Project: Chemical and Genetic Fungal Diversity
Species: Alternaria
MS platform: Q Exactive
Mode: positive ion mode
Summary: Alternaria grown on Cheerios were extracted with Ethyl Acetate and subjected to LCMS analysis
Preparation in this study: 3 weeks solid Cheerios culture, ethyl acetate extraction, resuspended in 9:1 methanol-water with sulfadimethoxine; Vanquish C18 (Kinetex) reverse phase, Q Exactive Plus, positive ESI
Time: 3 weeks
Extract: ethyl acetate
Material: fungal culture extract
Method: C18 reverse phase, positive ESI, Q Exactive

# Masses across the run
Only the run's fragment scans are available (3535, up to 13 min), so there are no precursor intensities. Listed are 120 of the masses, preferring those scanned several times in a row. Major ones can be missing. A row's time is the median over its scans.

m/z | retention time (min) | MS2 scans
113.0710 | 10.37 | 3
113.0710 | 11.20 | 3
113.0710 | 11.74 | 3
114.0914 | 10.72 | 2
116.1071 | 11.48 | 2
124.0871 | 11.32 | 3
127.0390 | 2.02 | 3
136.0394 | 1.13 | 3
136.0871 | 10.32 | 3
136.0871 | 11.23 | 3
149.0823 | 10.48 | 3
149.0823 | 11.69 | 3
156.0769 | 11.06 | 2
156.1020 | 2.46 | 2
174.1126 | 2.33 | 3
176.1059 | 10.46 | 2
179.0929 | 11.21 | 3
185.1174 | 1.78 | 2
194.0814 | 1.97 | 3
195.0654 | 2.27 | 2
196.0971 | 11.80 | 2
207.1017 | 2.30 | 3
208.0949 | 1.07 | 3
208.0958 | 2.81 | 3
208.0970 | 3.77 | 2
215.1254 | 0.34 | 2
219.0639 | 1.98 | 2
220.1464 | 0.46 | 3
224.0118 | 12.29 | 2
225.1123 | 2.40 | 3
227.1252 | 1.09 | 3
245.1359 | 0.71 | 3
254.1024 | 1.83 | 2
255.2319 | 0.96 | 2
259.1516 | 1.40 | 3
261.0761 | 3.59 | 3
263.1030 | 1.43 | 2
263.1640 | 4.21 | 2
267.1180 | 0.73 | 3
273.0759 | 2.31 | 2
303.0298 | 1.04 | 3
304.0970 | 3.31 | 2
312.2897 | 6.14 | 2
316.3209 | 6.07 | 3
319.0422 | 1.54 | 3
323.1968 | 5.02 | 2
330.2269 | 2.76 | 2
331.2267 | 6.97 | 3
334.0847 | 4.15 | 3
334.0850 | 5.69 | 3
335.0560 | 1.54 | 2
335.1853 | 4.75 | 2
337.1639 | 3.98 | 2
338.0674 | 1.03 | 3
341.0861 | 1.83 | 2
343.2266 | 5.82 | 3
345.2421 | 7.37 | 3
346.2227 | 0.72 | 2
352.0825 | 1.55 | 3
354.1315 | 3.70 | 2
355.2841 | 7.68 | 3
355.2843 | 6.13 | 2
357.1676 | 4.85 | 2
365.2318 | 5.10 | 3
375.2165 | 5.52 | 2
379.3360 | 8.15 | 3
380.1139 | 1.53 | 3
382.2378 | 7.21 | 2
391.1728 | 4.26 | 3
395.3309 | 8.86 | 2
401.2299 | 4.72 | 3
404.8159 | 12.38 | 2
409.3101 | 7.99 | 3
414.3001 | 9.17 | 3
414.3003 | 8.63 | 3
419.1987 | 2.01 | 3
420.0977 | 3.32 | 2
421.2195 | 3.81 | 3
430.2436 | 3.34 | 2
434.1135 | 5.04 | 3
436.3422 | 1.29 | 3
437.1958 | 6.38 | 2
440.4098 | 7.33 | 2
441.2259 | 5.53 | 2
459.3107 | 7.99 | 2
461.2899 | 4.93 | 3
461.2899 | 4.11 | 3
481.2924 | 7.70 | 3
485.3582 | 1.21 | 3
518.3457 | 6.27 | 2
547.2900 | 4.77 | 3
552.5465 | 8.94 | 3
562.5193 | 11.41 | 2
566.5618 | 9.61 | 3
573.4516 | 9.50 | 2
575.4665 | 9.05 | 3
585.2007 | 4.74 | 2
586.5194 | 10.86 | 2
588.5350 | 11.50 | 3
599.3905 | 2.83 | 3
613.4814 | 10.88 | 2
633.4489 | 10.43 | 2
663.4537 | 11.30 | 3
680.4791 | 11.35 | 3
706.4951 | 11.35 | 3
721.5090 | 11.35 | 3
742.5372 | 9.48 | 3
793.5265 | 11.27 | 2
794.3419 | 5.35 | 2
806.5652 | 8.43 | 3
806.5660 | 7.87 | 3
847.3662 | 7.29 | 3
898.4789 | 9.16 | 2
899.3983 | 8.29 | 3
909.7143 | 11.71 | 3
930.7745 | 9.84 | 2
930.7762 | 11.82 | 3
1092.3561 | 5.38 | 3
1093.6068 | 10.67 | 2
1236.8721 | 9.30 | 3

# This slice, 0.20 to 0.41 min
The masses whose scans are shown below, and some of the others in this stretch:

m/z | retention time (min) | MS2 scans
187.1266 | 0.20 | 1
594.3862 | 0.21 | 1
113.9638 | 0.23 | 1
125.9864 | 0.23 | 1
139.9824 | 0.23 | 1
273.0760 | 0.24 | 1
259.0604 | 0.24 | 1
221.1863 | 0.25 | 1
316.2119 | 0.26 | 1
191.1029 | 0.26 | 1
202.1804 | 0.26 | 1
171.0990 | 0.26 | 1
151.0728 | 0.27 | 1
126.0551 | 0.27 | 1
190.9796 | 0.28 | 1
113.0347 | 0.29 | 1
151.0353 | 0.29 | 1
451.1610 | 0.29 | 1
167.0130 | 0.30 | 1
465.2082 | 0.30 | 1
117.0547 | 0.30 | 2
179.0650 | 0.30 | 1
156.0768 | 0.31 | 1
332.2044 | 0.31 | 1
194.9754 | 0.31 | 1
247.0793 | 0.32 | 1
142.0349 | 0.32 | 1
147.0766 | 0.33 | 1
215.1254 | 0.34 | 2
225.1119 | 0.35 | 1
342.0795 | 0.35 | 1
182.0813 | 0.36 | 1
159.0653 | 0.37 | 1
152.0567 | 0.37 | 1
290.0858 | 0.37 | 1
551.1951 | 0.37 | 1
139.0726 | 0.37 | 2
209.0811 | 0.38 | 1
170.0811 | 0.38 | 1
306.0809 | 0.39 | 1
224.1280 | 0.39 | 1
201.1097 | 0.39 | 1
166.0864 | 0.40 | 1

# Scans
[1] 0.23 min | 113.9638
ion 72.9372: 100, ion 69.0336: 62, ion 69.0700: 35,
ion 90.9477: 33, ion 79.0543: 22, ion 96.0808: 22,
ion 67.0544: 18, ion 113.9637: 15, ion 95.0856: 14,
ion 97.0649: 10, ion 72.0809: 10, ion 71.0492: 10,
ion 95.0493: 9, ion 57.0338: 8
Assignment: Reads as iron adduct ion (FeC2H4NO+). This scan alone may not settle the call. (p = 0.95)

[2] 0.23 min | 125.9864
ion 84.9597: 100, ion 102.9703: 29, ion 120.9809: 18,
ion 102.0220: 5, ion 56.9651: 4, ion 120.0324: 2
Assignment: Reads as calcium adduct ion (CaC3H4NO2+). (p = 0.65)

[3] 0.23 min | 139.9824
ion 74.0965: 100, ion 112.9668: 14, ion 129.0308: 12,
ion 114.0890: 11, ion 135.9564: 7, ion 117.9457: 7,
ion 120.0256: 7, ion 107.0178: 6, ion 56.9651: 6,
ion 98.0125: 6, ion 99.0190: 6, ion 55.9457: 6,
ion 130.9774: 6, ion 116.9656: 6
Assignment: Likely inorganic or metal-containing ion. This scan alone may not settle the call. (p = 0.78)

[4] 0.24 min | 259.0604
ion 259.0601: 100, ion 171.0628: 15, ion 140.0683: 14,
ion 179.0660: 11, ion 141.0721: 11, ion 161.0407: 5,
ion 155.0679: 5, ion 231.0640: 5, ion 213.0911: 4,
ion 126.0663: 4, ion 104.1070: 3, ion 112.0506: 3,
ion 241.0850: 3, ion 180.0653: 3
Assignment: Small ions: 126.0663 C5H8N3O+, 112.0506 C4H6N3O+, 104.1070 C5H14NO+. No formula scored well. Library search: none.

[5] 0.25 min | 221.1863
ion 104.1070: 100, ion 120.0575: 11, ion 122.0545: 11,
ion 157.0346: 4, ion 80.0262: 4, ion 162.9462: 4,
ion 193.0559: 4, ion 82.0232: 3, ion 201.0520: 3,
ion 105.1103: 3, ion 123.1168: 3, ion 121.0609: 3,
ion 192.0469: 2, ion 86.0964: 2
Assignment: Small ions: 104.1070 C5H14NO+. Formula candidates: C10H25N2O3+ 0.21. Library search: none.

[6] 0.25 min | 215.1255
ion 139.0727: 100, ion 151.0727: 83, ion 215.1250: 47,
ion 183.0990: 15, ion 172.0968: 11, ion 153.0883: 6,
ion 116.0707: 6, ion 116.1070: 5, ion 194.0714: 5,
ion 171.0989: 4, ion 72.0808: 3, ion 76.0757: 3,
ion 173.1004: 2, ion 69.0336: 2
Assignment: [M+H]+ of C7H14N6O2; best candidate, uncertain: 2-N,4-N-bis(methoxymethyl)-1,3,5-triazine-2,4,6-triamine, COCNc1nc(N)nc(NCOC)n1. (p = 0.67). Class: Triazines.
Fragment ions:
  183.0990 = C6H11N6O+ (CH4O lost)
  215.1250 = C7H15N6O2+ (precursor)
Candidates for C7H14N6O2 [M+H]+, with the chance of each:
  2-N,4-N-bis(methoxymethyl)-1,3,5-triazine-2,4,6-triamine, COCNc1nc(N)nc(NCOC)n1 0.67
  2-N,2-N-bis(methoxymethyl)-1,3,5-triazine-2,4,6-triamine, COCN(COC)c1nc(N)nc(N)n1 0.10
  none of these 0.23

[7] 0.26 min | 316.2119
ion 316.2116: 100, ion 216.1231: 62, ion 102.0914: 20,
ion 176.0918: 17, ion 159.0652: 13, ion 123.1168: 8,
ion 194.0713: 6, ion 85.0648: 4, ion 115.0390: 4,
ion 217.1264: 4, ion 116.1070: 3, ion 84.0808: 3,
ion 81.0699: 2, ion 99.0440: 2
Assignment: [M+H]+ of C16H29NO5; best candidate, uncertain: COC(=O)CCC(=O)OCCN1C(C)(C)CC(O)CC1(C)C. (p = 0.64).
Fragment ions:
  84.0808 = C5H10N+
  85.0648 = C5H9O+
  102.0914 = C5H12NO+
  115.0390 = C5H7O3+
  116.1070 = C6H14NO+
  123.1168 = C9H15+ (C7H15NO5 lost)
  159.0652 = C7H11O4+ (C9H19NO lost)
  176.0918 = C7H14NO4+ (C9H16O lost)
  216.1231 = C10H18NO4+ (C6H12O lost)
  316.2116 = C16H30NO5+ (precursor)
Candidates for C16H29NO5 [M+H]+, with the chance of each:
  COC(=O)CCC(=O)OCCN1C(C)(C)CC(O)CC1(C)C 0.64
  C=C(CC(=O)OC)OOCCN1C(C)(C)CC(O)CC1(C)C 0.06
  COC(=O)CCC(=O)OCCN1C(C)(C)CCC(O)C1(C)C 0.03
  none of these 0.27

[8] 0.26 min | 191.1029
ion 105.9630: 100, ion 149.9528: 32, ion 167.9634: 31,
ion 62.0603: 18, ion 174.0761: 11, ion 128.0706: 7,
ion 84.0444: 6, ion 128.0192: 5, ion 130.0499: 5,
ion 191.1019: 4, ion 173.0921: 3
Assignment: Ion C7H15N2O4+, likely [M+H]+ of C7H14N2O4; structure open. Much of the strong signal is not assigned to this ion.

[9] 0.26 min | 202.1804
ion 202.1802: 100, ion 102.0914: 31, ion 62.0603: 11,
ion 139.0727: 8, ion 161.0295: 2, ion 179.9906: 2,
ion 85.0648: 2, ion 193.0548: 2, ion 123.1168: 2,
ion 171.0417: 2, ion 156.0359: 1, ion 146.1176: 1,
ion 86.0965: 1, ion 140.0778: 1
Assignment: [M+H]+ of C11H23NO2; a weak lead is 4-Hydroxy-1-(2-hydroxyethyl)-2,2,6,6-tetramethylpiperidine, CC1(C)CC(O)CC(C)(C)N1CCO or something close to it. This scan alone may not settle the call. (p = 0.69).
Fragment ions:
  62.0603 = C2H8NO+ (C9H16O lost)
  85.0648 = C5H9O+ (C6H15NO lost)
  86.0965 = C5H12N+ (C6H12O2 lost)
  102.0914 = C5H12NO+ (C6H12O lost)
  123.1168 = C9H15+
  146.1176 = C7H16NO2+ (C4H8 lost)
  202.1802 = C11H24NO2+ (precursor)
Candidates for C11H23NO2 [M+H]+, with the chance of each:
  4-Hydroxy-1-(2-hydroxyethyl)-2,2,6,6-tetramethylpiperidine, CC1(C)CC(O)CC(C)(C)N1CCO 0.39
  none of these 0.61

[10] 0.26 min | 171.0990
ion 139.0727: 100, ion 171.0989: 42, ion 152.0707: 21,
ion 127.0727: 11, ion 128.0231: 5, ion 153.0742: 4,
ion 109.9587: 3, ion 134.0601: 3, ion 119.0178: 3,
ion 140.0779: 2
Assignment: Likely 2-N-(methoxymethyl)-1,3,5-triazine-2,4,6-triamine, COCNc1nc(N)nc(N)n1 (C5H10N6O, [M+H]+). (p = 0.73). Class: Triazines.
Candidates for C5H10N6O [M+H]+, with the chance of each:
  2-N-(methoxymethyl)-1,3,5-triazine-2,4,6-triamine, COCNc1nc(N)nc(N)n1 0.73
  none of these 0.27

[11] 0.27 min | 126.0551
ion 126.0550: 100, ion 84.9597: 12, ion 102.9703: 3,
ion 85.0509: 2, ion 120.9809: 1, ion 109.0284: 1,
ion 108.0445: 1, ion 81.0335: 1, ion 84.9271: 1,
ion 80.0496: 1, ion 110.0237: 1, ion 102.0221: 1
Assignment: Ion formula C6H8NO2+; adduct and structure open.

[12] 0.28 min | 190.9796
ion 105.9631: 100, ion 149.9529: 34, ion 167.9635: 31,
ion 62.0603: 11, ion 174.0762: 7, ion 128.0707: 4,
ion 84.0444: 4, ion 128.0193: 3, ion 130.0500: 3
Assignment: Likely inorganic or metal-containing ion. This scan alone may not settle the call. (p = 0.78)

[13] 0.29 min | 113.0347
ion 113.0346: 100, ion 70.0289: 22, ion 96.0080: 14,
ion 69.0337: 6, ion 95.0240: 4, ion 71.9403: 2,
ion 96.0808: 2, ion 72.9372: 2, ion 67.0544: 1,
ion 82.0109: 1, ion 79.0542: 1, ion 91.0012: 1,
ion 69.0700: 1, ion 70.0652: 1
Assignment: Likely Uracil, O=c1cc[nH]c(=O)[nH]1 (C4H4N2O2, [M+H]+). (p = 0.77). Class: Diazines.
Fragment ions:
  70.0289 = C3H4NO+ (HNCO lost)
  95.0240 = C4H3N2O+ (H2O lost)
  96.0080 = C4H2NO2+ (NH3 lost)
  113.0346 = C4H5N2O2+ (precursor)
Candidates for C4H4N2O2 [M+H]+, with the chance of each:
  Uracil, O=c1cc[nH]c(=O)[nH]1 0.77
  none of these 0.23

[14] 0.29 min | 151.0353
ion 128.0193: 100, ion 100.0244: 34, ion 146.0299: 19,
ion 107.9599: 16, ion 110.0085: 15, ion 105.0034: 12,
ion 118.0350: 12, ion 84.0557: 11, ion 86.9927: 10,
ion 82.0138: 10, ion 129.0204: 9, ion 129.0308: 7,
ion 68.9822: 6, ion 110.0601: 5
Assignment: Reads as magnesium adduct ion (MgC5H7N2O2+). (p = 0.79)

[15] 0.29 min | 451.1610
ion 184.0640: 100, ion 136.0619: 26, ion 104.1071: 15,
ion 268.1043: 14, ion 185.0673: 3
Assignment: Small ions: 136.0619 C5H6N5+, 104.1071 C5H14NO+. No formula scored well. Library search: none.

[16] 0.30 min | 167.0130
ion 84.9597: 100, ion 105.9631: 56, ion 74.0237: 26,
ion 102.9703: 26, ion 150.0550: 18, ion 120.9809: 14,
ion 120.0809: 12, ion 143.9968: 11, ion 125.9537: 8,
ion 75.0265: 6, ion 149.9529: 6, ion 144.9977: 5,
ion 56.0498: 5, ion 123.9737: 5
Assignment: Likely inorganic or metal-containing ion. This scan alone may not settle the call. (p = 0.78)

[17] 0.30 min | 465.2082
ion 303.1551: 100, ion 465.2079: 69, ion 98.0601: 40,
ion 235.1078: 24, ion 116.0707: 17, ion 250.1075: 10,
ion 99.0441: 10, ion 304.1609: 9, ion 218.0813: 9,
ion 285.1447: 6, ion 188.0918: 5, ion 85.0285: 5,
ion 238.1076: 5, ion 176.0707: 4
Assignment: [M+H]+ of C19H32N2O11; a weak lead is COC1=C(NC(CCC(N)=O)COC2OC(CO)C(O)C(O)C2O)CC(O)(CO)CC1=O or something close to it. (p = 0.52).
Fragment ions:
  85.0285 = C4H5O2+
  98.0601 = C5H8NO+
  99.0441 = C5H7O2+
  116.0707 = C5H10NO2+
  176.0707 = C10H10NO2+
  188.0918 = C8H14NO4+
  218.0813 = C12H12NO3+
  235.1078 = C12H15N2O3+
  238.1076 = C12H16NO4+
  250.1075 = C13H16NO4+
  285.1447 = C13H21N2O5+ (C6H12O6 lost)
  303.1551 = C13H23N2O6+ (C6H10O5 lost)
  465.2079 = C19H33N2O11+ (precursor)
Candidates for C19H32N2O11 [M+H]+, with the chance of each:
  COC1=C(NC(CCC(N)=O)COC2OC(CO)C(O)C(O)C2O)CC(O)(CO)CC1=O 0.26
  COC1=C(NC(CCC(N)=O)COC2C(CO)OC(O)C(O)C2O)CC(O)(CO)CC1=O 0.13
  none of these 0.61

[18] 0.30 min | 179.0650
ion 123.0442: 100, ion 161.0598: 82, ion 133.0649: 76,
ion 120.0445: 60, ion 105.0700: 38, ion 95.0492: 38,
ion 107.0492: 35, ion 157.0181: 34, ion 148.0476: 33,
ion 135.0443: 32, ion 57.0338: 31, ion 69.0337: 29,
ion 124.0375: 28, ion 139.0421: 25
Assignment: Small ions: 105.0700 C8H9+. No formula scored well. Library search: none.

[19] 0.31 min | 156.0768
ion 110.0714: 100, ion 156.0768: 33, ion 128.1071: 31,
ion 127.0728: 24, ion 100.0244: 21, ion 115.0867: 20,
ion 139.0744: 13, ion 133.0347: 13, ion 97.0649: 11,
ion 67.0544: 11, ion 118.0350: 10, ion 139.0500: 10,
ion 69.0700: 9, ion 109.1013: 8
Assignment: Ion C6H10N3O2+, likely [M+H]+ of C6H9N3O2; structure open.

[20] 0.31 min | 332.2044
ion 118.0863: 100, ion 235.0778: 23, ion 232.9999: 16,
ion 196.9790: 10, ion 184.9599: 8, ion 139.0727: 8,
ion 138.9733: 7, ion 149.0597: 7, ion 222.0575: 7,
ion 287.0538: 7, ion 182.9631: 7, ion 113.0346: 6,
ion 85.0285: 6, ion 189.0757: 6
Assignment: Tentative composition C14H31NNaO6+. Another ion of the same compound would help confirm this. (p = 0.80).
Fragment ions:
  85.0285 = C4H5O2+
  118.0863 = C5H12NO2+
  139.0727 = C6H12NaO2+ (C8H19NO4 lost)
  149.0597 = C9H9O2+

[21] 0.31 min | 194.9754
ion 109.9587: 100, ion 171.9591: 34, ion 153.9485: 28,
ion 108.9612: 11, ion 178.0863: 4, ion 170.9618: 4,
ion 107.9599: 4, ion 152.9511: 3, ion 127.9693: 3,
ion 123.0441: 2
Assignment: Likely inorganic or metal-containing ion. (p = 0.80)

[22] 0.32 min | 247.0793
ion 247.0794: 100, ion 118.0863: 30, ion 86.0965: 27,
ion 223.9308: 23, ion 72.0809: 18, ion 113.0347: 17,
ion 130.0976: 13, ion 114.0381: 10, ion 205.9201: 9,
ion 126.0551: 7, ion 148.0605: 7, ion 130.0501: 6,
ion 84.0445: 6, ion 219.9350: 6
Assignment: Small ions: 130.0501 C5H8NO3+, 126.0551 C6H8NO2+, 113.0347 C4H5N2O2+, 84.0445 C4H6NO+, 72.0809 C4H10N+. No formula scored well. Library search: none.

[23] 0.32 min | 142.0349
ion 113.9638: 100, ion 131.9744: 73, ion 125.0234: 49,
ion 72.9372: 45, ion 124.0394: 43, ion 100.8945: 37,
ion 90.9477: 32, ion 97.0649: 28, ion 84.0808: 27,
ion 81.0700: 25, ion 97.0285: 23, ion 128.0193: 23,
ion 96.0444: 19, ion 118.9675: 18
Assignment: No formula scored well. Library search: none.

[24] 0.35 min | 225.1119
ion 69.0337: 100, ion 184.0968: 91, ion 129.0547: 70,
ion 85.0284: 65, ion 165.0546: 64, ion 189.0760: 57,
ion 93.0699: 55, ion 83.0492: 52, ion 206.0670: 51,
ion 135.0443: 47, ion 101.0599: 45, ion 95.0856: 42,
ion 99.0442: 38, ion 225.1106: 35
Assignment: Ion C12H17O4+, likely [M+H]+ of C12H16O4; structure open. (p = 0.84).
Fragment ions:
  69.0337 = C4H5O+ (C8H12O3 lost)
  83.0492 = C5H7O+ (C7H10O3 lost)
  85.0284 = C4H5O2+ (C8H12O2 lost)
  93.0699 = C7H9+ (C5H8O4 lost)
  95.0856 = C7H11+ (C5H6O4 lost)
  99.0442 = C5H7O2+ (C7H10O2 lost)
  101.0599 = C5H9O2+ (C7H8O2 lost)
  129.0547 = C6H9O3+ (C6H8O lost)
  135.0443 = C8H7O2+ (C4H10O2 lost)
  165.0546 = C9H9O3+ (C3H8O lost)
  225.1106 = C12H17O4+ (precursor)
Candidates for C12H16O4 [M+H]+, with the chance of each:
  C=C(C)C(=O)OC1C2CC3C(C)OC1C3O2 0.08
  4-but-2-enoyloxybut-2-enyl but-2-enoate, CC=CC(=O)OCC=CCOC(=O)C=CC 0.04
  none of these 0.88

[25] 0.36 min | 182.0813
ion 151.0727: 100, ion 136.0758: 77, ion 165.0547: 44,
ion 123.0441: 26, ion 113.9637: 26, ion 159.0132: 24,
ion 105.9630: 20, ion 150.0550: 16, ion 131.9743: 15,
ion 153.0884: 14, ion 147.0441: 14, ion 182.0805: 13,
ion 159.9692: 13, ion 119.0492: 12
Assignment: Ion formula C9H12NO3+; adduct and structure open. Much of the strong signal is not assigned to this ion.

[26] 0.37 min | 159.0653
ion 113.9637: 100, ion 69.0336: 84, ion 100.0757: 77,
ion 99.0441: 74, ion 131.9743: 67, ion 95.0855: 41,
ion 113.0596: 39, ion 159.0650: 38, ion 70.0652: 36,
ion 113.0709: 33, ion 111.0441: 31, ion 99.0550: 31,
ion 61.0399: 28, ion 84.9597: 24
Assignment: Mass differences fit CH2O2 to 113.0596, C2H4O2 to 99.0441. Small ions: 113.0709 C5H9N2O+, 113.0596 C6H9O2+, 111.0441 C6H7O2+, 99.0550 C4H7N2O+, 99.0441 C5H7O2+, 69.0336 C4H5O+. No formula scored well. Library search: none.

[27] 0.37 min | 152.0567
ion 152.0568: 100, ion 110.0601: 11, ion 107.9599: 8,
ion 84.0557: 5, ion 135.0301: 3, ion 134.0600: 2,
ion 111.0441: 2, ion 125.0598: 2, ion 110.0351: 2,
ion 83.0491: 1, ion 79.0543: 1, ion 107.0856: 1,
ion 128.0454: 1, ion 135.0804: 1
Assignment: Tentative composition C5H6N5O+.

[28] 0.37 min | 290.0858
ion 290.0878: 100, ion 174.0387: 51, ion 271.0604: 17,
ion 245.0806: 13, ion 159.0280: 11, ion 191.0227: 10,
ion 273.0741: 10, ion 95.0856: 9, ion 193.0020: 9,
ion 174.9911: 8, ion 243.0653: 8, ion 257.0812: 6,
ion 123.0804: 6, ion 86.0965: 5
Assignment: Likely metal adduct ion. (p = 0.65)

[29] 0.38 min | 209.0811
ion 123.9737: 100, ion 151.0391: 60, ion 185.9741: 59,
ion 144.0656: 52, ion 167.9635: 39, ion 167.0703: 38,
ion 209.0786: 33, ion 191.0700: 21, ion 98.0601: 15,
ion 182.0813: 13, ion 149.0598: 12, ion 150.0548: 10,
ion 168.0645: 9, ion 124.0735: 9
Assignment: Ion C11H13O4+, likely [M+H]+ of C11H12O4; structure open. Much of the strong signal is not assigned to this ion.

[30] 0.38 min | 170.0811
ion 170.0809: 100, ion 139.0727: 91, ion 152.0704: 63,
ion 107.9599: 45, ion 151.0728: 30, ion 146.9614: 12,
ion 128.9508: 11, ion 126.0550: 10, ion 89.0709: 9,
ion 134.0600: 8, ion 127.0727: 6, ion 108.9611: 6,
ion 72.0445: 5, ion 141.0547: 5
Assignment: Tentative composition C8H12NO3+.

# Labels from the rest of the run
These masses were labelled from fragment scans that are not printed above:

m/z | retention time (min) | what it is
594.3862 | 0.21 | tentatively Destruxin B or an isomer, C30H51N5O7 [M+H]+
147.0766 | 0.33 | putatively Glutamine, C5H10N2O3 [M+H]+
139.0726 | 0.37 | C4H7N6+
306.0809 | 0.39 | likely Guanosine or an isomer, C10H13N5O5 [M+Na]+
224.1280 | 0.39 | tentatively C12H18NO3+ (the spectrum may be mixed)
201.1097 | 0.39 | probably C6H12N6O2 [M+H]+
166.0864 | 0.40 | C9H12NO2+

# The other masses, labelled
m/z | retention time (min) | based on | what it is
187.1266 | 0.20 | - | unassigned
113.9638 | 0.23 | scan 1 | probably an iron adduct ion
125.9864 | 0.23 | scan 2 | probably a calcium adduct ion
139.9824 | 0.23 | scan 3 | probably an inorganic or metal-containing ion
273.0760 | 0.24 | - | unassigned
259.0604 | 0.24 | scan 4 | unassigned
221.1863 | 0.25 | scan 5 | unassigned
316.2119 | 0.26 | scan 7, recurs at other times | tentatively COC(=O)CCC(=O)OCCN1C(C)(C)CC(O)CC1(C)C, C16H29NO5 [M+H]+, usually a lab contaminant (perhaps background, or a peak's tail)
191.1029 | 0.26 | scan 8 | probably C7H14N2O4 [M+H]+ (the spectrum may be mixed)
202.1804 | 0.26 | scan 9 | tentatively 4-Hydroxy-1-(2-hydroxyethyl)-2,2,6,6-tetramethylpiperidine or an isomer, C11H23NO2 [M+H]+, usually a lab contaminant
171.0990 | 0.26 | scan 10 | likely 2-N-(methoxymethyl)-1,3,5-triazine-2,4,6-triamine, C5H10N6O [M+H]+
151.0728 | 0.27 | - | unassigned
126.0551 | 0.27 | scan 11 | probably C6H8NO2+
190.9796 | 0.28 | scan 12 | probably an inorganic or metal-containing ion
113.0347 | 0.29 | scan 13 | likely Uracil, C4H4N2O2 [M+H]+
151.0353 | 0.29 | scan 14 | probably a magnesium adduct ion
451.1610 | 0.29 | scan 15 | unassigned
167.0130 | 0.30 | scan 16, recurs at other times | probably an inorganic or metal-containing ion (perhaps background, or a peak's tail)
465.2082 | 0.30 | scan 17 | tentatively COC1=C(NC(CCC(N)=O)COC2OC(CO)C(O)C(O)C2O)CC(O)(CO)CC1=O or an isomer, C19H32N2O11 [M+H]+
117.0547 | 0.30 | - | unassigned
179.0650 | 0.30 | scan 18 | unassigned
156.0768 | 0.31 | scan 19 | probably C6H9N3O2 [M+H]+
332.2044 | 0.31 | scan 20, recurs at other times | tentatively C14H31NNaO6+ (perhaps background, or a peak's tail)
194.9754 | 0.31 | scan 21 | probably an inorganic or metal-containing ion
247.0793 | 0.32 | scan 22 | unassigned
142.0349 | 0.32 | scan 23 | unassigned
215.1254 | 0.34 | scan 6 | tentatively 2-N,4-N-bis(methoxymethyl)-1,3,5-triazine-2,4,6-triamine, C7H14N6O2 [M+H]+, usually a lab contaminant
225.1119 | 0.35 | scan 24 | probably C12H16O4 [M+H]+
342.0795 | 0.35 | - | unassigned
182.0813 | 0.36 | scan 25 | probably C9H12NO3+ (the spectrum may be mixed)
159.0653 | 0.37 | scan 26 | unassigned
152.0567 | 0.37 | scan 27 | tentatively C5H6N5O+
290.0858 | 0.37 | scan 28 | probably a metal adduct ion
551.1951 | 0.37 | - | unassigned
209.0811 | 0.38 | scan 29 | probably C11H12O4 [M+H]+ (the spectrum may be mixed)
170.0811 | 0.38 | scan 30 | tentatively C8H12NO3+